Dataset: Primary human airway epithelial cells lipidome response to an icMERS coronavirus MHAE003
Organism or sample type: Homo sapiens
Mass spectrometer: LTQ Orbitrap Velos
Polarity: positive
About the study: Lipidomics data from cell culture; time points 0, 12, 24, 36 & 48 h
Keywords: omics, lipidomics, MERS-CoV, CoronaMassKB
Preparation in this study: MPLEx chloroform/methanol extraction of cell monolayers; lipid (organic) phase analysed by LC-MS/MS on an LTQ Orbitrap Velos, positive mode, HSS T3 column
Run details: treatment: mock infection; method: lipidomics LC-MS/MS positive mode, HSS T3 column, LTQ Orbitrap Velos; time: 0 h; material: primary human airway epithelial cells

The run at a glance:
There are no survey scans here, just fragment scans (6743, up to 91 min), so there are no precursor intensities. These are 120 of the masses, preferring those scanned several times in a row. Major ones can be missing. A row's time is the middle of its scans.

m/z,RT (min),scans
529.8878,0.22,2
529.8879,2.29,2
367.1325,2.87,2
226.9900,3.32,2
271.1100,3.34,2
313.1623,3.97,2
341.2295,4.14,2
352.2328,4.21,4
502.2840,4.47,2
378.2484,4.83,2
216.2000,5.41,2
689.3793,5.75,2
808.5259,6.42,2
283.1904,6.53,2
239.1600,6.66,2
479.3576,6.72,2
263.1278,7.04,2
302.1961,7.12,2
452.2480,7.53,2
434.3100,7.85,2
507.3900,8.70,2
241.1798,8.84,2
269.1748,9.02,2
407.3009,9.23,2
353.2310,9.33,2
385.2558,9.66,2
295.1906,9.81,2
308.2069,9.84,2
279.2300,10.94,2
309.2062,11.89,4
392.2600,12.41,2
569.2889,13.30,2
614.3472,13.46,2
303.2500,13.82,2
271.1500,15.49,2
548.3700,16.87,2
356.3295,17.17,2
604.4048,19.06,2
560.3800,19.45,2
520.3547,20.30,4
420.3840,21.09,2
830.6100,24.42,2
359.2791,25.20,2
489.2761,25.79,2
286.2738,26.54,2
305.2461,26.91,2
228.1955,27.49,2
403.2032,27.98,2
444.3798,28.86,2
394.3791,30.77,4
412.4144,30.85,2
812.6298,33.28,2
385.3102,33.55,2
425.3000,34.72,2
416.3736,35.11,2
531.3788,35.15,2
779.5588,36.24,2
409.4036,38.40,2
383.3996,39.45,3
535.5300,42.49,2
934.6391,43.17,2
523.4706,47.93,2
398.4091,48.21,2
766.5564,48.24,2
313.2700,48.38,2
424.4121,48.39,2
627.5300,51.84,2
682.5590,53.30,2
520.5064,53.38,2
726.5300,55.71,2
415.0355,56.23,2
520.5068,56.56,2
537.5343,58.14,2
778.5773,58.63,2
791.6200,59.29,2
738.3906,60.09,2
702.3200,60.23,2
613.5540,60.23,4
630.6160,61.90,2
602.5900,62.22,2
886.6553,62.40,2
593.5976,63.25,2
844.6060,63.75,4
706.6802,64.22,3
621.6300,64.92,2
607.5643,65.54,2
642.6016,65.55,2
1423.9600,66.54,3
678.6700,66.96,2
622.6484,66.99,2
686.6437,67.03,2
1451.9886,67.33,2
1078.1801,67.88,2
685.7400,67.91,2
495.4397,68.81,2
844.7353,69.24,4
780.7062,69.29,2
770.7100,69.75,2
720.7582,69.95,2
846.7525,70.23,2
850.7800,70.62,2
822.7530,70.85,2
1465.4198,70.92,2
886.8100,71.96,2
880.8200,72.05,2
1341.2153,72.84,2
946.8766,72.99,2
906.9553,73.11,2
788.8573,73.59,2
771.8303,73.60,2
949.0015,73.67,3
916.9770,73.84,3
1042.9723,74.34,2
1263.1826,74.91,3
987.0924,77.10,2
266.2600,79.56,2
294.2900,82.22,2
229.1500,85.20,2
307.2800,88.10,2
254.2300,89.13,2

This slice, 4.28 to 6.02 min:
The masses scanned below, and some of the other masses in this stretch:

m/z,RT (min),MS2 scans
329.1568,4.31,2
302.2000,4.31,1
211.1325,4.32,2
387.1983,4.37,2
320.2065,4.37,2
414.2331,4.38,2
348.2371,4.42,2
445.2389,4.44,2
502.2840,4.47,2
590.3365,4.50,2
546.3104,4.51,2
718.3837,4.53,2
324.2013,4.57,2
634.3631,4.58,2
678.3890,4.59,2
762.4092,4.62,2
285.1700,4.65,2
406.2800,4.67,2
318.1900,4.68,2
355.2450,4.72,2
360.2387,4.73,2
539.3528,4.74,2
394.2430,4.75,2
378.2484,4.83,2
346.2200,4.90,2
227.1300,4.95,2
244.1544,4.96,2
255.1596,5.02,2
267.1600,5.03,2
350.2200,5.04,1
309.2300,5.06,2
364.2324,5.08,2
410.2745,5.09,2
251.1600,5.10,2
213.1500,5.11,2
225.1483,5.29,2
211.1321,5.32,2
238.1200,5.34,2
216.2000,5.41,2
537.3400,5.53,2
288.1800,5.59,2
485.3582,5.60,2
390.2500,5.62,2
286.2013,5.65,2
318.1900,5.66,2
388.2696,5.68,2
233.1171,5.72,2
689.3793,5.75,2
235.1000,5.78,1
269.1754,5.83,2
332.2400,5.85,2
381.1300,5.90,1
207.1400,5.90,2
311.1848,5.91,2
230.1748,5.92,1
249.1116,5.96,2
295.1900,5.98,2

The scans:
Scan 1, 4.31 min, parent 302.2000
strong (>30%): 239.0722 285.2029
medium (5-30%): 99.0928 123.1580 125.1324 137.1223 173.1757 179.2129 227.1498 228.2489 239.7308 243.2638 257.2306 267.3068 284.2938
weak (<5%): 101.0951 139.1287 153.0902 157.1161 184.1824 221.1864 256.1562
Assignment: Small ions: 173.1757 C8H21N4+, 125.1324 C9H17+.

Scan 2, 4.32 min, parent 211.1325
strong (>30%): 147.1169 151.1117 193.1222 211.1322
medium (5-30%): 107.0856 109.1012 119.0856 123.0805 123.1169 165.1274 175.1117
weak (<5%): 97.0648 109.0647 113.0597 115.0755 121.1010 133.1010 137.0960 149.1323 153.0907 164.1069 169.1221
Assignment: Ion C12H19O3+, likely [M+H]+ of C12H18O3; structure open. Estimated probability 0.85.
Peak assignments: 107.0856: C8H11+; 109.1012: C8H13+; 115.0755: C6H11O2+ loss of C6H8O; 119.0856: C9H11+ loss of C3H8O3; 123.0805: C8H11O+ loss of C4H8O2; 123.1169: C9H15+ loss of C3H4O3; 137.0960: C9H13O+ loss of C3H6O2; 147.1169: C11H15+ loss of CH2O2 + H2O; 151.1117: C10H15O+ loss of C2H4O2; 165.1274: C11H17O+ loss of CH2O2; 175.1117: C12H15O+ loss of 2 H2O; 193.1222: C12H17O2+ loss of H2O; 211.1322: precursor

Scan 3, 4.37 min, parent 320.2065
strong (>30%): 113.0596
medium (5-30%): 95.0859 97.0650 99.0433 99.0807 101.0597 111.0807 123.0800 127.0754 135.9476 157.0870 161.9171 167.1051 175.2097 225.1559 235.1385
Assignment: Ion C15H30NO6+, likely [M+NH4]+ of C15H26O6; structure open. Estimated probability 0.93.
Peak assignments: 95.0859: C7H11+; 97.0650: C6H9O+; 99.0433: C5H7O2+; 99.0807: C6H11O+; 101.0597: C5H9O2+; 111.0807: C7H11O+; 113.0596: C6H9O2+; 123.0800: C8H11O+; 127.0754: C7H11O2+
Ranked candidates for C15H26O6 [M+NH4]+: CC1(C)OCC(C2OC(C)(C)OC2C2COC(C)(C)O2)O1 10%; not listed 90%

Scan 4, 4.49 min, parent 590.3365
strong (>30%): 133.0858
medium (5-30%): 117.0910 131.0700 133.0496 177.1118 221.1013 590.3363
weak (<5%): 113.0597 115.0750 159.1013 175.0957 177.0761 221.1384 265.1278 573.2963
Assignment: Ion C25H52NO14+, likely [M+NH4]+ of C25H48O14; structure open. Estimated probability 0.96.
Peak assignments: 117.0910: C6H13O2+; 131.0700: C6H11O3+; 133.0496: C5H9O4+; 133.0858: C6H13O3+; 175.0957: C8H15O4+; 177.1118: C8H17O4+; 221.1013: C9H17O6+; 590.3363: precursor
Ranked candidates: C=COCCOCCOCCOCCOCCOCCOCCOCCOCCOCCOCCOC(=O)O as [M+NH4]+ (in silico) 7%; NCCOCCOCCOCCOCCOCCOCCOCCOCCOCCOCCOCCOC(=O)O as [M+H]+ 6%; C=COC(=O)OCCOCCOCCOCCOCCOCCOCCOCCOCCOCCOCCO as [M+NH4]+ (in silico) 4%; not listed 83%

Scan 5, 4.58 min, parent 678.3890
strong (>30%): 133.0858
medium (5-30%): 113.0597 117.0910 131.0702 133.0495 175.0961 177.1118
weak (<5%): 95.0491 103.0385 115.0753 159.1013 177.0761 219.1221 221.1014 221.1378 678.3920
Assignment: Ion C29H60NO16+, likely [M+NH4]+ of C29H56O16; structure open. Estimated probability 0.92.
Peak assignments: 113.0597: C6H9O2+; 115.0753: C6H11O2+; 117.0910: C6H13O2+; 131.0702: C6H11O3+; 133.0495: C5H9O4+; 133.0858: C6H13O3+; 159.1013: C8H15O3+; 175.0961: C8H15O4+; 177.1118: C8H17O4+; 221.1014: C9H17O6+; 678.3920: precursor
Ranked candidates for C29H56O16 [M+NH4]+: C=COCCOCCOCCOCCOCCOCCOCCOCCOCCOCCOCCOCCOCCOC(=O)O (in silico) 7%; CC(C)(C)OC(=O)COCCOCCOCCOCCOCCOCCOCCOCCOCCOCCOCCOC(=O)O (in silico) 5%; not listed 88%

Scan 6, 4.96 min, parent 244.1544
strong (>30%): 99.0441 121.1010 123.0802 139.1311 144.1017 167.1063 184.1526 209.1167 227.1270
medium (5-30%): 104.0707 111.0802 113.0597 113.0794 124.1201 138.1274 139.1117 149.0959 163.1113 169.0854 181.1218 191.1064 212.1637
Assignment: The ion is C12H22NO4+. Estimated probability 0.99.
Peak assignments: 99.0441: C5H7O2+; 104.0707: C4H10NO2+; 111.0802: C7H11O+; 113.0597: C6H9O2+; 121.1010: C9H13+; 123.0802: C8H11O+; 138.1274: C9H16N+; 139.1117: C9H15O+; 144.1017: C7H14NO2+; 149.0959: C10H13O+; 163.1113: C11H15O+; 167.1063: C10H15O2+ loss of C2H7NO2; 169.0854: C9H13O3+ loss of C3H9NO; 181.1218: C11H17O2+ loss of CH5NO2; 191.1064: C12H15O2+ loss of 2 H2O + NH3; 209.1167: C12H17O3+ loss of H2O + NH3; 227.1270: C12H19O4+ loss of NH3

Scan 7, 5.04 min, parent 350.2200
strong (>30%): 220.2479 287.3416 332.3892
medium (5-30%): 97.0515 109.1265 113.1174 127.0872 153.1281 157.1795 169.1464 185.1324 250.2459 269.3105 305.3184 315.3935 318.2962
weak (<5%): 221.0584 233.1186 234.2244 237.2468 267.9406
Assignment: Small ions: 153.1281 C10H17O+, 127.0872 C6H11N2O+.

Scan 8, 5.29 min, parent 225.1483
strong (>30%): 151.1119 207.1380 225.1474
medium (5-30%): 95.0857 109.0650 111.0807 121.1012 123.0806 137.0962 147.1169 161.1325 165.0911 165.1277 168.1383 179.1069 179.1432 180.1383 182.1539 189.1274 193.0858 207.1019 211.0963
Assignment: The ion is C13H21O3+. Another ion of the same compound would help confirm this. Estimated probability 0.90.
Peak assignments: 95.0857: C7H11+; 109.0650: C7H9O+; 111.0807: C7H11O+; 121.1012: C9H13+; 123.0806: C8H11O+; 137.0962: C9H13O+ loss of C4H8O2; 147.1169: C11H15+ loss of C2H6O3; 151.1119: C10H15O+ loss of C3H6O2; 161.1325: C12H17+ loss of CH2O2 + H2O; 165.0911: C10H13O2+ loss of C3H8O; 165.1277: C11H17O+ loss of C2H4O2; 179.1069: C11H15O2+ loss of C2H6O; 179.1432: C12H19O+ loss of CH2O2; 189.1274: C13H17O+ loss of 2 H2O; 207.1380: C13H19O2+ loss of H2O; 225.1474: precursor

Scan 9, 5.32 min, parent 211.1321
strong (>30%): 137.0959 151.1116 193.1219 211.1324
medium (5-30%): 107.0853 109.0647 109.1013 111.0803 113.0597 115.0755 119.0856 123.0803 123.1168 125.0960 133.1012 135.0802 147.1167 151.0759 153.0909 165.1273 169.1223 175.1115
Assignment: Ion C12H19O3+, likely [M+H]+ of C12H18O3; structure open. Estimated probability 0.84.
Peak assignments: 107.0853: C8H11+; 109.0647: C7H9O+; 109.1013: C8H13+; 111.0803: C7H11O+; 113.0597: C6H9O2+ loss of C6H10O; 115.0755: C6H11O2+ loss of C6H8O; 119.0856: C9H11+ loss of C3H8O3; 123.0803: C8H11O+ loss of C4H8O2; 123.1168: C9H15+ loss of C3H4O3; 125.0960: C8H13O+ loss of C4H6O2; 133.1012: C10H13+ loss of C2H6O3; 135.0802: C9H11O+ loss of C3H8O2; 137.0959: C9H13O+ loss of C3H6O2; 147.1167: C11H15+ loss of CH2O2 + H2O; 151.0759: C9H11O2+ loss of C3H8O; 151.1116: C10H15O+ loss of C2H4O2; 153.0909: C9H13O2+ loss of C3H6O; 165.1273: C11H17O+ loss of CH2O2; 169.1223: C10H17O2+ loss of C2H2O; 175.1115: C12H15O+ loss of 2 H2O; 193.1219: C12H17O2+ loss of H2O; 211.1324: precursor

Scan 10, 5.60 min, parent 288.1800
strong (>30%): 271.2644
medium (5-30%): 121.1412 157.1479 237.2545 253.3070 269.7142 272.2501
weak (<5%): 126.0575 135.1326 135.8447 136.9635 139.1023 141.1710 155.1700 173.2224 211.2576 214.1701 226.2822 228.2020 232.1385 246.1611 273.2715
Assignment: The ion is C14H26NO5+. This scan alone may not settle the call. Much of the strong signal is not assigned to this ion.

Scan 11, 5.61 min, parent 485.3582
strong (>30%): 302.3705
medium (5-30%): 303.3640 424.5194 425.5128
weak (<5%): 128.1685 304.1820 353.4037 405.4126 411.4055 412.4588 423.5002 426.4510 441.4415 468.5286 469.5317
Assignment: The ion is C26H49N2O6+. This scan alone may not settle the call.

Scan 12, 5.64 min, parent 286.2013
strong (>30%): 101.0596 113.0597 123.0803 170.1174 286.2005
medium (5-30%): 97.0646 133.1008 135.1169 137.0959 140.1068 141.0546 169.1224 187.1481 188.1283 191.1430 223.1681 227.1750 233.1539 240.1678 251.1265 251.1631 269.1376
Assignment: Best ion formula, uncertain: C15H28NO4+. This scan alone may not settle the call. Estimated probability 0.67.
Peak assignments: 97.0646: C6H9O+; 101.0596: C5H9O2+; 113.0597: C6H9O2+; 123.0803: C8H11O+; 133.1008: C10H13+; 135.1169: C10H15+; 137.0959: C9H13O+; 140.1068: C8H14NO+; 141.0546: C7H9O3+; 169.1224: C10H17O2+; 170.1174: C9H16NO2+; 187.1481: C14H19+; 188.1283: C9H18NO3+ loss of C6H10O; 191.1430: C13H19O+; 223.1681: C14H23O2+ loss of CH5NO2; 233.1539: C15H21O2+ loss of 2 H2O + NH3; 251.1631: C15H23O3+ loss of H2O + NH3; 286.2005: precursor

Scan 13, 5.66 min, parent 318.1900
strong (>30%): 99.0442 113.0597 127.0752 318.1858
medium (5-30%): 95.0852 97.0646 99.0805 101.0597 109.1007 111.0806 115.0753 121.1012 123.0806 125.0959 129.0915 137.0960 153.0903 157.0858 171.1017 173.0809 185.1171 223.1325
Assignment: Ion C15H28NO6+, likely [M+NH4]+ of C15H24O6; structure open. Estimated probability 0.90.
Peak assignments: 95.0852: C7H11+; 97.0646: C6H9O+; 99.0442: C5H7O2+; 99.0805: C6H11O+; 101.0597: C5H9O2+; 109.1007: C8H13+; 111.0806: C7H11O+; 113.0597: C6H9O2+; 115.0753: C6H11O2+; 121.1012: C9H13+; 123.0806: C8H11O+; 125.0959: C8H13O+; 127.0752: C7H11O2+; 129.0915: C7H13O2+; 137.0960: C9H13O+; 153.0903: C9H13O2+; 157.0858: C8H13O3+; 171.1017: C9H15O3+; 173.0809: C8H13O4+; 185.1171: C10H17O3+; 223.1325: C13H19O3+

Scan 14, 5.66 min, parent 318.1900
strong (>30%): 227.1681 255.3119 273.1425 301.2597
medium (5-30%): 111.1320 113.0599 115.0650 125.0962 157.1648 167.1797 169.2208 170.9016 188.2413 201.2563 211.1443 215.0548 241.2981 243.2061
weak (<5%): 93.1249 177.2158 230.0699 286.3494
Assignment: The ion is C15H28NO6+. This scan alone may not settle the call. Much of the strong signal is not assigned to this ion.

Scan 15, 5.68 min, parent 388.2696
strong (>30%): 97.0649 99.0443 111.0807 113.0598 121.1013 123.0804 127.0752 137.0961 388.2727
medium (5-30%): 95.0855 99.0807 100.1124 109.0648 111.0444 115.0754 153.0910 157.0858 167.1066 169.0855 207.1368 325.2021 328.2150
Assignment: Formula candidates: C20H38NO6+, score 0.72. Under C20H38NO6+: fragment formulas: 325.2021 C18H29O5+, 207.1368 C13H19O2+, 169.0855 C9H13O3+, 167.1066 C10H15O2+, 157.0858 C8H13O3+, 153.0910 C9H13O2+, 137.0961 C9H13O+, 127.0752 C7H11O2+, 123.0804 C8H11O+, 121.1013 C9H13+, 115.0754 C6H11O2+, 113.0598 C6H9O2+, 111.0807 C7H11O+, 111.0444 C6H7O2+, 109.0648 C7H9O+, 99.0807 C6H11O+, 99.0443 C5H7O2+, 97.0649 C6H9O+, 95.0855 C7H11+.

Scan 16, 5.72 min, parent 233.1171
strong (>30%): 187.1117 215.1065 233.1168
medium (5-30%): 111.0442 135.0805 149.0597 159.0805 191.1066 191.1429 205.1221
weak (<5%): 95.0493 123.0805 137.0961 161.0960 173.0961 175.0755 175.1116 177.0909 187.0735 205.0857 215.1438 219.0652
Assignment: Ion C14H17O3+, likely [M+H]+ of C14H16O3; structure open. Estimated probability 0.70.
Peak assignments: 111.0442: C6H7O2+; 123.0805: C8H11O+; 135.0805: C9H11O+ loss of C5H6O2; 137.0961: C9H13O+ loss of C5H4O2; 149.0597: C9H9O2+ loss of C5H8O; 159.0805: C11H11O+ loss of C3H6O2; 161.0960: C11H13O+ loss of C3H4O2; 173.0961: C12H13O+ loss of C2H4O2; 175.0755: C11H11O2+ loss of C3H6O; 177.0909: C11H13O2+ loss of C3H4O; 187.1117: C13H15O+ loss of CH2O2; 191.1066: C12H15O2+ loss of C2H2O; 205.0857: C12H13O3+ loss of C2H4; 205.1221: C13H17O2+ loss of CO; 215.1065: C14H15O2+ loss of H2O; 233.1168: precursor

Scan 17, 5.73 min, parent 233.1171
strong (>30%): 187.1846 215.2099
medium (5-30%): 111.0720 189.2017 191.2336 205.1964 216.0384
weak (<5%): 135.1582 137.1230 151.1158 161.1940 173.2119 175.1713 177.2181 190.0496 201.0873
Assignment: The ion is C14H17O3+. This scan alone may not settle the call. Much of the strong signal is not assigned to this ion.

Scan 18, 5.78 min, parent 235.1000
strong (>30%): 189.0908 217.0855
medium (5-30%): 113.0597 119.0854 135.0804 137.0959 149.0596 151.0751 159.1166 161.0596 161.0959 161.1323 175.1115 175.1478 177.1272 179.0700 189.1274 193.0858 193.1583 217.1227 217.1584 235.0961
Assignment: Small ions: 159.1166 C12H15+, 119.0854 C9H11+.

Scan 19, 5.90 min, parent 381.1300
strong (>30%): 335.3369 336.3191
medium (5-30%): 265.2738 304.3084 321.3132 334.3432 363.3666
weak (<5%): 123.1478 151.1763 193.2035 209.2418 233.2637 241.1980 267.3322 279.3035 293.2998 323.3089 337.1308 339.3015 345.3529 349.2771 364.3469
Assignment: Best ion formula, uncertain: C20H22NaO6+. Another ion of the same compound would help confirm this. Much of the strong signal is not assigned to this ion.

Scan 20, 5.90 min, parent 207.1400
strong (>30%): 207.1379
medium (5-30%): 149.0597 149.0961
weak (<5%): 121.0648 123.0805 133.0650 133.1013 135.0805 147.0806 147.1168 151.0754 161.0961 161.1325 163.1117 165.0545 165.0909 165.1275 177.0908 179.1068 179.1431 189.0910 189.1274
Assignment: Ion C13H19O2+, likely [M+H]+ of C13H18O2; structure open. Estimated probability 0.75.
Peak assignments: 121.0648: C8H9O+ loss of C5H10O; 123.0805: C8H11O+ loss of C5H8O; 133.0650: C9H9O+ loss of C4H10O; 133.1013: C10H13+ loss of C3H6O2; 135.0805: C9H11O+ loss of C4H8O; 147.0806: C10H11O+ loss of C3H8O; 147.1168: C11H15+ loss of C2H4O2; 149.0597: C9H9O2+ loss of C4H10; 149.0961: C10H13O+ loss of C3H6O; 151.0754: C9H11O2+ loss of C4H8; 161.0961: C11H13O+ loss of C2H6O; 161.1325: C12H17+ loss of CH2O2; 163.1117: C11H15O+ loss of C2H4O; 165.0909: C10H13O2+ loss of C3H6; 165.1275: C11H17O+ loss of C2H2O; 177.0908: C11H13O2+ loss of C2H6; 179.1068: C11H15O2+ loss of C2H4; 189.1274: C13H17O+ loss of H2O; 207.1379: precursor

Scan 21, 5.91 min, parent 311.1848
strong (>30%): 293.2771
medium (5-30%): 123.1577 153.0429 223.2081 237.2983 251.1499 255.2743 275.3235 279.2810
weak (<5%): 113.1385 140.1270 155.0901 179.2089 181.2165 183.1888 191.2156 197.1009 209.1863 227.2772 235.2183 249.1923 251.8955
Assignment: Best ion formula, uncertain: C17H27O5+. This scan alone may not settle the call. Much of the strong signal is not assigned to this ion.

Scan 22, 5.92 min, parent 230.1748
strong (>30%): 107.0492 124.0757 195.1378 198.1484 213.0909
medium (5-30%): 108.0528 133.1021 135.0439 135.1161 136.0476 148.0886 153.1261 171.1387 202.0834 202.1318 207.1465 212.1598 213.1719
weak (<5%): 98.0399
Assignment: Best ion formula, uncertain: C12H24NO3+. This scan alone may not settle the call. Estimated probability 0.69.
Peak assignments: 107.0492: C7H7O+; 124.0757: C7H10NO+; 133.1021: C10H13+; 135.1161: C10H15+; 148.0886: C10H12O+•; 171.1387: C10H19O2+ loss of C2H5NO; 195.1378: C12H19O2+ loss of H2O + NH3; 198.1484: C11H20NO2+ loss of CH4O
Ranked candidates for C12H23NO3 [M+H]+: Icaridin, CCC(C)OC(=O)N1CCCCC1CCO 23%; not listed 77%

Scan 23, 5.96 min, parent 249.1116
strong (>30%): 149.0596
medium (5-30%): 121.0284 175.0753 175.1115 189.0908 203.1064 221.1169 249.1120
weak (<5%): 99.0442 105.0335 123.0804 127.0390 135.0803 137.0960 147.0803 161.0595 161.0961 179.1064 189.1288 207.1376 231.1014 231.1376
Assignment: The ion is C14H17O4+. Estimated probability 1.00.
Peak assignments: 121.0284: C7H5O2+; 149.0596: C9H9O2+; 175.0753: C11H11O2+ loss of C3H6O2; 175.1115: C12H15O+ loss of C2H2O3; 189.0908: C12H13O2+ loss of C2H4O2; 203.1064: C13H15O2+ loss of CH2O2; 221.1169: C13H17O3+ loss of CO; 249.1120: precursor

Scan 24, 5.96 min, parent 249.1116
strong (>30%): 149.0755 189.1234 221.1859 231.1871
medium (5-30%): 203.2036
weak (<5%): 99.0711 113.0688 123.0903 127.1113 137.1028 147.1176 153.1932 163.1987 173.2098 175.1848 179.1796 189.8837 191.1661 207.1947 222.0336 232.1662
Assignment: The ion is C14H17O4+. This scan alone may not settle the call. Much of the strong signal is not assigned to this ion.

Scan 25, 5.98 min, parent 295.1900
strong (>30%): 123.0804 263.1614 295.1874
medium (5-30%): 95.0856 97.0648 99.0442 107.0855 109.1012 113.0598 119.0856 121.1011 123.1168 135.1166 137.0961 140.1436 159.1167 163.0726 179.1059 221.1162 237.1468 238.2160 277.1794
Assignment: Losses from the precursor: H2O to 277.1794. Small ions: 159.1167 C12H15+, 140.1436 C9H18N+, 135.1166 C10H15+, 123.1168 C9H15+, 121.1011 C9H13+, 119.0856 C9H11+, 109.1012 C8H13+, 107.0855 C8H11+, 95.0856 C7H11+.

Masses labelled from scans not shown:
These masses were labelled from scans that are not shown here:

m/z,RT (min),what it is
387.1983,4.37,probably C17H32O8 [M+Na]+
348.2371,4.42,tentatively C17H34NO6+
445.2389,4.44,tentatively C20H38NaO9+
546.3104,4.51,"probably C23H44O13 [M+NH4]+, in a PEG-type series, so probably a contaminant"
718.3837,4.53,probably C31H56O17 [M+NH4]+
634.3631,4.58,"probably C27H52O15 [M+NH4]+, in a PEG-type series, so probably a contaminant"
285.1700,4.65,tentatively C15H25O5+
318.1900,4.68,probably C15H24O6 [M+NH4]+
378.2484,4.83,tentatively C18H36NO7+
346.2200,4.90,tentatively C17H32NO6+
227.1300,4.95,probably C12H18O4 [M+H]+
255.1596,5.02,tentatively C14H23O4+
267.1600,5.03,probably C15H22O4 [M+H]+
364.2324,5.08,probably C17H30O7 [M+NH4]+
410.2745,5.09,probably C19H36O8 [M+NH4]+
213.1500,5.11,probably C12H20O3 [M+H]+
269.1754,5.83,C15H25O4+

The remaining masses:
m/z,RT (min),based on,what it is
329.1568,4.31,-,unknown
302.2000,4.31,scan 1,unknown
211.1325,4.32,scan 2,probably C12H18O3 [M+H]+
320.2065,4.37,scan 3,probably C15H26O6 [M+NH4]+
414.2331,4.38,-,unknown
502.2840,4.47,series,"probably a PEG-type polymer or detergent, one of a series 44.026 Da apart in neutral mass"
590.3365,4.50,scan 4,"probably C25H48O14 [M+NH4]+, in a PEG-type series, so probably a contaminant"
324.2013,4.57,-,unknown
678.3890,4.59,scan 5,"probably C29H56O16 [M+NH4]+, in a PEG-type series, so probably a contaminant"
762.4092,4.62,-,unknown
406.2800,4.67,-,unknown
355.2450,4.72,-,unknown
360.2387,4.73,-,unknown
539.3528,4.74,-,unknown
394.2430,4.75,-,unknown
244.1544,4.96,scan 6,C12H22NO4+
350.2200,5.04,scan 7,unknown
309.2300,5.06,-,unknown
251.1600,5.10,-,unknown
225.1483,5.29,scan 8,probably C13H21O3+
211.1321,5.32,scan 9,probably C12H18O3 [M+H]+
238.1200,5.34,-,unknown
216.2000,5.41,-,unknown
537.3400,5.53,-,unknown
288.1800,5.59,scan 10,probably C14H26NO5+ (the spectrum may be mixed)
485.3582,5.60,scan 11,probably C26H49N2O6+
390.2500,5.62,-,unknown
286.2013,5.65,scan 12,tentatively C15H28NO4+
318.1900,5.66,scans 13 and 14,probably C15H24O6 [M+NH4]+
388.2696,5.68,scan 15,unknown
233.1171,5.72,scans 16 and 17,probably C14H16O3 [M+H]+
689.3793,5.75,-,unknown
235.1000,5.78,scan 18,unknown
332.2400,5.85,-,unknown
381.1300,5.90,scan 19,tentatively C20H22NaO6+ (the spectrum may be mixed)
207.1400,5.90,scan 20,probably C13H18O2 [M+H]+
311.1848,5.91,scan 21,tentatively C17H27O5+ (the spectrum may be mixed)
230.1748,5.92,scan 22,tentatively C12H24NO3+
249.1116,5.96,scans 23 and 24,C14H17O4+
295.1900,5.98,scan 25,unknown